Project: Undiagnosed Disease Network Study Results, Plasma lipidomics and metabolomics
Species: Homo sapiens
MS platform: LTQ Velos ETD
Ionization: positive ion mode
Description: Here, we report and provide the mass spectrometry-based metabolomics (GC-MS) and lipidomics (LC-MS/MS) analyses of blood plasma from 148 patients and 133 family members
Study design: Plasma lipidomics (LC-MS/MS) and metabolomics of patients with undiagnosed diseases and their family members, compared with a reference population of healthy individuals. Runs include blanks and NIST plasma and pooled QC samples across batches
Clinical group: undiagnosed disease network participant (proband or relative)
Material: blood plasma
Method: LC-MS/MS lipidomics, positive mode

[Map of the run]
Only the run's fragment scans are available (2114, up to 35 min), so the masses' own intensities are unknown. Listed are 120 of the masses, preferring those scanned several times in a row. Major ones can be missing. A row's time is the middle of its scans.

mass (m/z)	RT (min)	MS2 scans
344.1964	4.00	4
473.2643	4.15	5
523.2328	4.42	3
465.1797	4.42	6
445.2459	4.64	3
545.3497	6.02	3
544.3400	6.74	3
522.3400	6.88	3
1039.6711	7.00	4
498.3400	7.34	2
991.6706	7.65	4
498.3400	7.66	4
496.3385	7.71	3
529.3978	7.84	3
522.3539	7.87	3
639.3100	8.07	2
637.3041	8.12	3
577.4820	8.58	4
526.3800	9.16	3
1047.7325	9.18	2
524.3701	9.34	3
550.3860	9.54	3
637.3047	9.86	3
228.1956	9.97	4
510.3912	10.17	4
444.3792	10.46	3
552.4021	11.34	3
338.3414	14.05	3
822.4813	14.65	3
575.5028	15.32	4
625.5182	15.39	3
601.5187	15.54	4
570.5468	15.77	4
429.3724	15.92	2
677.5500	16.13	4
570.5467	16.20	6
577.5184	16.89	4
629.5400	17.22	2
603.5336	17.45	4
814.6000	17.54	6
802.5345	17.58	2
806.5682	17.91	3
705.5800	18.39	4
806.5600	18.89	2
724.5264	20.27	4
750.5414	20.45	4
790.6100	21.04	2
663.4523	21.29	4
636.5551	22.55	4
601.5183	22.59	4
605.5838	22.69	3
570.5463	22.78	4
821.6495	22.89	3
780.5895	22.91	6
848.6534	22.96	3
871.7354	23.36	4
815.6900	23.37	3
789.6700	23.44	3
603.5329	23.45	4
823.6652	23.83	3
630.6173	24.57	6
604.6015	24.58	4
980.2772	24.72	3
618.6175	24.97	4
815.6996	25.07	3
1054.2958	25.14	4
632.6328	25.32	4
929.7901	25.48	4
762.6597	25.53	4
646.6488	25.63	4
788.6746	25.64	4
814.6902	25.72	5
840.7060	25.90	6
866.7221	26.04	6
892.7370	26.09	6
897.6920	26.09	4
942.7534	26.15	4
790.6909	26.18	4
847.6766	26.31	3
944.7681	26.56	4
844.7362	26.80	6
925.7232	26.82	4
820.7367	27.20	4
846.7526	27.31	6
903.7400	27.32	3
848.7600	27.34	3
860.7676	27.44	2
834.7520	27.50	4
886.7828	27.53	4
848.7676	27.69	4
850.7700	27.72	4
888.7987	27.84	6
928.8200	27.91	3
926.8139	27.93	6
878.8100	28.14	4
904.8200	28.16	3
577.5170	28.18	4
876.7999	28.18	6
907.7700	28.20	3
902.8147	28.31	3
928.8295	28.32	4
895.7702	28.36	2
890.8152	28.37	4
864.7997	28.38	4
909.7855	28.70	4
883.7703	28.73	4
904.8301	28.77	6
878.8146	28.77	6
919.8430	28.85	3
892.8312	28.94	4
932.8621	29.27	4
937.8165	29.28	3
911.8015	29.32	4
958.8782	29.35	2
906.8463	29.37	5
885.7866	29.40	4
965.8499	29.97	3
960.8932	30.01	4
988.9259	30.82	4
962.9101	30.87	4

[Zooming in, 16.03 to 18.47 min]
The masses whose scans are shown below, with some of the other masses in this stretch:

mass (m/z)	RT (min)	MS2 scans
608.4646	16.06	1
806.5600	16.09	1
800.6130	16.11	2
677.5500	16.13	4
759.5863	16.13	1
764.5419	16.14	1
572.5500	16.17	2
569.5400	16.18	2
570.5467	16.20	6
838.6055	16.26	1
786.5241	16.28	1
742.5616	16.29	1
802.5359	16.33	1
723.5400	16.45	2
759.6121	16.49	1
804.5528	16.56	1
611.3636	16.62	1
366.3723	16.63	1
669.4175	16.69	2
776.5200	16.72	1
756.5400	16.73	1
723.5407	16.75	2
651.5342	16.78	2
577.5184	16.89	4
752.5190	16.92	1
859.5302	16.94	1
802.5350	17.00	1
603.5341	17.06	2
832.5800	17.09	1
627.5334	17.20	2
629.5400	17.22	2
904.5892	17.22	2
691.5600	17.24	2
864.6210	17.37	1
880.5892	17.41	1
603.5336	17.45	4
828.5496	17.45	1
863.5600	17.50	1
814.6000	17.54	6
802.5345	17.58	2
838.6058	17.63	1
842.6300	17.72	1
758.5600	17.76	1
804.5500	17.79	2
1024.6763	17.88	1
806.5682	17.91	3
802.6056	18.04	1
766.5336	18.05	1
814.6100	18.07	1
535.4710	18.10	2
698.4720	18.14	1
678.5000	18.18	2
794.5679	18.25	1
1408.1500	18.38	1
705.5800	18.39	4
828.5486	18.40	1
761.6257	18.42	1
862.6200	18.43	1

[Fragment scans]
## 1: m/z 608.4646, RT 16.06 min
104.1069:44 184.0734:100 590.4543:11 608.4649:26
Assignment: Lipid: LPC 24:0 (C32H66NO7P, [M+H]+).
Assigned peaks: 608.4649 C32H67NO7P+ precursor | 590.4543 C32H65NO6P+ | 184.0734 C5H15NO4P+ | 104.1069 C5H14NO+

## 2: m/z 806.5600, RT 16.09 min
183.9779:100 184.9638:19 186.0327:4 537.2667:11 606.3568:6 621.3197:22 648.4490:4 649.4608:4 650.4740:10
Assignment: Ion formula probably C46H79NO8P+. What was isolated is the M+2 isotope of that ion.

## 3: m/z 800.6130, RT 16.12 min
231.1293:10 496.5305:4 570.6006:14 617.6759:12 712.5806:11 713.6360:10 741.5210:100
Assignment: Ion formula probably C45H87NO8P+. This scan alone may not settle the call. Much of the strong signal is not assigned to this ion.

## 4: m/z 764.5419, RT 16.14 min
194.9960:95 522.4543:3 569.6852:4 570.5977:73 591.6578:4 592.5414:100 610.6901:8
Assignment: Ion formula probably C40H79NO10P+.

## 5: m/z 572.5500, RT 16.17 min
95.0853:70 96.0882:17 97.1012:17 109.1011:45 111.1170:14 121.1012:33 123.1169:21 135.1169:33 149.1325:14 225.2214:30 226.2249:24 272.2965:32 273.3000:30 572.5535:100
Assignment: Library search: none. No confident formula. Small ions: 149.1325 C11H17+, 135.1169 C10H15+, 123.1169 C9H15+, 121.1012 C9H13+, 111.1170 C8H15+, 109.1011 C8H13+, 97.1012 C7H13+, 95.0853 C7H11+.

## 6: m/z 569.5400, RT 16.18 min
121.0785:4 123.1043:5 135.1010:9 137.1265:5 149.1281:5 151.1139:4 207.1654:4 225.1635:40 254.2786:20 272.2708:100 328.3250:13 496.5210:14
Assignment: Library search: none. No confident formula. Small ions: 149.1281 C6H17N2O2+, 135.1010 C6H15O3+.

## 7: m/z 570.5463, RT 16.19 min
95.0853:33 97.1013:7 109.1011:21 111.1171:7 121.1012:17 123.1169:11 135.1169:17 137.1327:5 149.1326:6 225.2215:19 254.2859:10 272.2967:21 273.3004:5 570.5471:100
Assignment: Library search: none. No confident formula. Small ions: 149.1326 C11H17+, 137.1327 C10H17+, 135.1169 C10H15+, 123.1169 C9H15+, 121.1012 C9H13+, 111.1171 C8H15+, 109.1011 C8H13+, 97.1013 C7H13+, 95.0853 C7H11+.

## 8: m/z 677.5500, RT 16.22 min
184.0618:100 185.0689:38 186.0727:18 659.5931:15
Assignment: Ion formula probably C37H76N2O6P+. What was isolated is the M+2 isotope of that ion.

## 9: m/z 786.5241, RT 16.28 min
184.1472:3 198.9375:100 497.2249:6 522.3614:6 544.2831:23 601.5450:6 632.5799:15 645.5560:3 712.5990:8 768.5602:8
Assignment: Ion formula probably C40H78NNaO10P+. This ion alone may not settle the call.

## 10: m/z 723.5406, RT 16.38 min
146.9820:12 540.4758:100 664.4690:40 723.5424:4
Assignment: A weak lead: SM 34:2;O2, C39H77N2O6P, [M+Na]+.
Assigned peaks: 723.5424 C39H77N2NaO6P+ precursor | 664.4690 C36H68NNaO6P+ | 146.9820 C2H5NaO4P+

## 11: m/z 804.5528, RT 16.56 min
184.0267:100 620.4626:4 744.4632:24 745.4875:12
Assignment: Ion formula probably C46H79NO8P+. This scan alone may not settle the call.

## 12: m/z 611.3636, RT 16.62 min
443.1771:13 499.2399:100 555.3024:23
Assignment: Ion formula probably C40H52O3P+.
Possible structures for C40H51O3P [M+H]+ (probability): CC(C)(C)c1ccc(OP(Oc2ccc(-c3ccccc3)cc2)Oc2ccc(C(C)(C)C)cc2C(C)(C)C)c(C(C)(C)C)c1 (in silico), p=0.10 | not listed, p=0.90
Assigned peaks: 555.3024 C36H44O3P+ | 499.2399 C32H36O3P+ | 443.1771 C28H28O3P+

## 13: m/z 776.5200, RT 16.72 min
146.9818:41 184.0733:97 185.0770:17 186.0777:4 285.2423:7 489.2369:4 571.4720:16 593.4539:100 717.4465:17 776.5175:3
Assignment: Ion formula C42H76NNaO8P+; adduct and structure open. Class: Glycerophospholipids.
Assigned peaks: 776.5175 C42H76NNaO8P+ precursor | 717.4465 C39H67NaO8P+ | 489.2369 C25H39NaO6P+ | 285.2423 C17H33O3+ | 146.9818 C2H5NaO4P+

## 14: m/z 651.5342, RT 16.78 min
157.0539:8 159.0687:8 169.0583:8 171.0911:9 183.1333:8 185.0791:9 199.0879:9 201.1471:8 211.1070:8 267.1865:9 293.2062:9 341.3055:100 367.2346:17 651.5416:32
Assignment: Likely formula C43H72O5 ([M+H-H2O]+, ion C43H71O4+). This scan alone may not settle the call.
Assigned peaks: 651.5416 C43H71O4+ precursor | 341.3055 C21H41O3+

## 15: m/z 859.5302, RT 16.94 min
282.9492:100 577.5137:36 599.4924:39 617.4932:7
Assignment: Ion formula probably C43H81NaO13P+.
Assigned peaks: 617.4932 C42H65O3+ | 577.5137 C35H70NaO4+ | 282.9492 C6H4O11P+

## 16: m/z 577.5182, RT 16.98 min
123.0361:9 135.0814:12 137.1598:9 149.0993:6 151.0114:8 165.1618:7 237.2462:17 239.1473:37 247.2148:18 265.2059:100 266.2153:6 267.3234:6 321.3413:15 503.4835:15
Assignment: Ion formula C37H69O4+; adduct and structure open. This scan alone may not settle the call.

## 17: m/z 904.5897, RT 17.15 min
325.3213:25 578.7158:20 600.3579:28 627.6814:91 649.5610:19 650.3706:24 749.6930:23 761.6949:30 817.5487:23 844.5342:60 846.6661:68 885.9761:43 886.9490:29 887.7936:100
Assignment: Ion formula probably C47H87NO13P+.

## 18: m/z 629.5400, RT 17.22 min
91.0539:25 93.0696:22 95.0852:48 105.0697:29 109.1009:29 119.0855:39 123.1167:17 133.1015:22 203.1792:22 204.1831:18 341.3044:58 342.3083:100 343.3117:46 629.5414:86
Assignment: Ion formula probably C41H71O4+. What was isolated is the M+2 isotope of that ion.

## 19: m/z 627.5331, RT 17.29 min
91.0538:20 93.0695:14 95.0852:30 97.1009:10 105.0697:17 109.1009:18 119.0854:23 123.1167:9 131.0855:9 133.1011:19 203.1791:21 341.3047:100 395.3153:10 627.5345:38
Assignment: Ion formula probably C41H71O4+.
Assigned peaks: 627.5345 C41H71O4+ precursor | 395.3153 C24H43O4+ | 341.3047 C21H41O3+ | 203.1791 C15H23+ | 133.1011 C10H13+ | 131.0855 C10H11+ | 123.1167 C9H15+ | 119.0854 C9H11+ | 109.1009 C8H13+ | 105.0697 C8H9+ | 97.1009 C7H13+ | 95.0852 C7H11+ | 93.0695 C7H9+ | 91.0538 C7H7+

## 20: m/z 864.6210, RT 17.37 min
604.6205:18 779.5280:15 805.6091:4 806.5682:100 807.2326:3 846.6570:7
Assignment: Ion formula probably C46H90NO11S+. This scan alone may not settle the call. Much of the strong signal is not assigned to this ion.

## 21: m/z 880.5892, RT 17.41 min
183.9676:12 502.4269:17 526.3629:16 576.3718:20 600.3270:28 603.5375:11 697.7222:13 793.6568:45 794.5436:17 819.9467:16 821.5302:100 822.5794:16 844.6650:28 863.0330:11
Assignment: Ion formula probably C45H87NO13P+. Much of the strong signal is not assigned to this ion.

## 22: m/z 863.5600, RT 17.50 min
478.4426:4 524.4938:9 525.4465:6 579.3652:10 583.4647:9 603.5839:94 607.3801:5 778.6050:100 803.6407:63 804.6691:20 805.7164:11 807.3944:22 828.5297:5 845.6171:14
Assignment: Ion formula probably C45H84O13P+. This scan alone may not settle the call. Much of the strong signal is not assigned to this ion.

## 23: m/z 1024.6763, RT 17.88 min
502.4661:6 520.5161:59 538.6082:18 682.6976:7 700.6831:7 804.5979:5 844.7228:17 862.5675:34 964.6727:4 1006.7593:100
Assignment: Ion formula probably C52H98NO18+. Much of the strong signal is not assigned to this ion.

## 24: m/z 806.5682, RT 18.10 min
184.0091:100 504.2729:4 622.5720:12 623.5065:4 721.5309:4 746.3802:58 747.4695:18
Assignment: Ion formula probably C46H81NO8P+. This scan alone may not settle the call.

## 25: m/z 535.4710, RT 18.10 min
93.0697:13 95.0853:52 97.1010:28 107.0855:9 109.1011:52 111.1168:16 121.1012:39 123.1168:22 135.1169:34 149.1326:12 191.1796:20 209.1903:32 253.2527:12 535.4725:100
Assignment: Ion formula C34H63O4+; adduct and structure open.
Assigned peaks: 535.4725 C34H63O4+ precursor | 253.2527 C17H33O+ | 209.1903 C14H25O+ | 191.1796 C14H23+ | 149.1326 C11H17+ | 135.1169 C10H15+ | 123.1168 C9H15+ | 121.1012 C9H13+ | 111.1168 C8H15+ | 109.1011 C8H13+ | 107.0855 C8H11+ | 97.1010 C7H13+ | 95.0853 C7H11+ | 93.0697 C7H9+

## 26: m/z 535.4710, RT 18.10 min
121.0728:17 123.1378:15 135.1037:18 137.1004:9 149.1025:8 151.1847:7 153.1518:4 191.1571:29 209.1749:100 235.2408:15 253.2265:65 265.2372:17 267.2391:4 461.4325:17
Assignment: Ion formula C34H63O4+; adduct and structure open. This scan alone may not settle the call.

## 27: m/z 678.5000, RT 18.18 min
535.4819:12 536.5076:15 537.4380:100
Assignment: Ion formula probably C44H69ClNO2+. This scan alone may not settle the call.

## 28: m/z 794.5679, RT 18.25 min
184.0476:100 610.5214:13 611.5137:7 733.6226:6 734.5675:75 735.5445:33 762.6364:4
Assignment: Ion formula probably C45H81NO8P+. This scan alone may not settle the call. Much of the strong signal is not assigned to this ion.

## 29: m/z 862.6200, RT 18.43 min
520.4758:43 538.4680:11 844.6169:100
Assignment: Likely formula C46H87NO13 ([M+H]+, ion C46H88NO13+). This scan alone may not settle the call.
Assigned peaks: 844.6169 C46H86NO12+

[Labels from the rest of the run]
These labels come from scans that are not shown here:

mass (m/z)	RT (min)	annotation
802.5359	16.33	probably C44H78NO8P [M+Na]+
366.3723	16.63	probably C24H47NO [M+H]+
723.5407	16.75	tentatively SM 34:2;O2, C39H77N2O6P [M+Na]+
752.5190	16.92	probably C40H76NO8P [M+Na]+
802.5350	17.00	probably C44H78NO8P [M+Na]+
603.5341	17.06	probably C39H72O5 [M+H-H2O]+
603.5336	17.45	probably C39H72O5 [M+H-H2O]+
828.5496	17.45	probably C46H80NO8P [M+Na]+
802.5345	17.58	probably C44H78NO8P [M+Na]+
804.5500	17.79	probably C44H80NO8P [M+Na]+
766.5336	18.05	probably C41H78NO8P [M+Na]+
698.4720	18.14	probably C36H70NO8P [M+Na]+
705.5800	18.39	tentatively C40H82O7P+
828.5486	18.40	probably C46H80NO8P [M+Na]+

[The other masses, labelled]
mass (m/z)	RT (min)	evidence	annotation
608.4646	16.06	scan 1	LPC 24:0, C32H66NO7P [M+H]+
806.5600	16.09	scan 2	perhaps an isotope peak of C46H79NO8P+
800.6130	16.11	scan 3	tentatively C45H87NO8P+ (the spectrum may be mixed)
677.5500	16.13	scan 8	perhaps an isotope peak of C37H76N2O6P+
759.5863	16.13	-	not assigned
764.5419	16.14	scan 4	tentatively C40H79NO10P+
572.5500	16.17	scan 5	not assigned
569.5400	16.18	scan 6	not assigned
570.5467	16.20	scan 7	not assigned
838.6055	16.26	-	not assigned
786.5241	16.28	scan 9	tentatively C40H78NNaO10P+
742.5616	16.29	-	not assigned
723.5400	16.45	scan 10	tentatively SM 34:2;O2, C39H77N2O6P [M+Na]+
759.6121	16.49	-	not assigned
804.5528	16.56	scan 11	tentatively C46H79NO8P+
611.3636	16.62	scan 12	tentatively C40H52O3P+
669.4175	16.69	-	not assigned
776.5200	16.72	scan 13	C42H76NNaO8P+
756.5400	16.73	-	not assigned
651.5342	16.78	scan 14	probably C43H72O5 [M+H-H2O]+
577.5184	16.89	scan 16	probably C37H69O4+
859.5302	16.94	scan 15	tentatively C43H81NaO13P+
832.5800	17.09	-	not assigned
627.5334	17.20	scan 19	tentatively C41H71O4+
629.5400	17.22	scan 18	perhaps an isotope peak of C41H71O4+
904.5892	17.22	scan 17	tentatively C47H87NO13P+
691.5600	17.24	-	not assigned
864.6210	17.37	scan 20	tentatively C46H90NO11S+ (the spectrum may be mixed)
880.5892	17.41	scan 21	tentatively C45H87NO13P+ (the spectrum may be mixed)
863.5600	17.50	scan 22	tentatively C45H84O13P+ (the spectrum may be mixed)
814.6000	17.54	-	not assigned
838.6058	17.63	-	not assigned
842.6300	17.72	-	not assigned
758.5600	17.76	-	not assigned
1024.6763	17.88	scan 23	tentatively C52H98NO18+ (the spectrum may be mixed)
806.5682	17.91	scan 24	tentatively C46H81NO8P+
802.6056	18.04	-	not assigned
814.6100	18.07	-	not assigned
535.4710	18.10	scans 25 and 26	C34H63O4+
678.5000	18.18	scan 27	tentatively C44H69ClNO2+
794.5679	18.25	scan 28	tentatively C45H81NO8P+ (the spectrum may be mixed)
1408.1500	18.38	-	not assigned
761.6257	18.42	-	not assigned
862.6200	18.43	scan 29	probably C46H87NO13 [M+H]+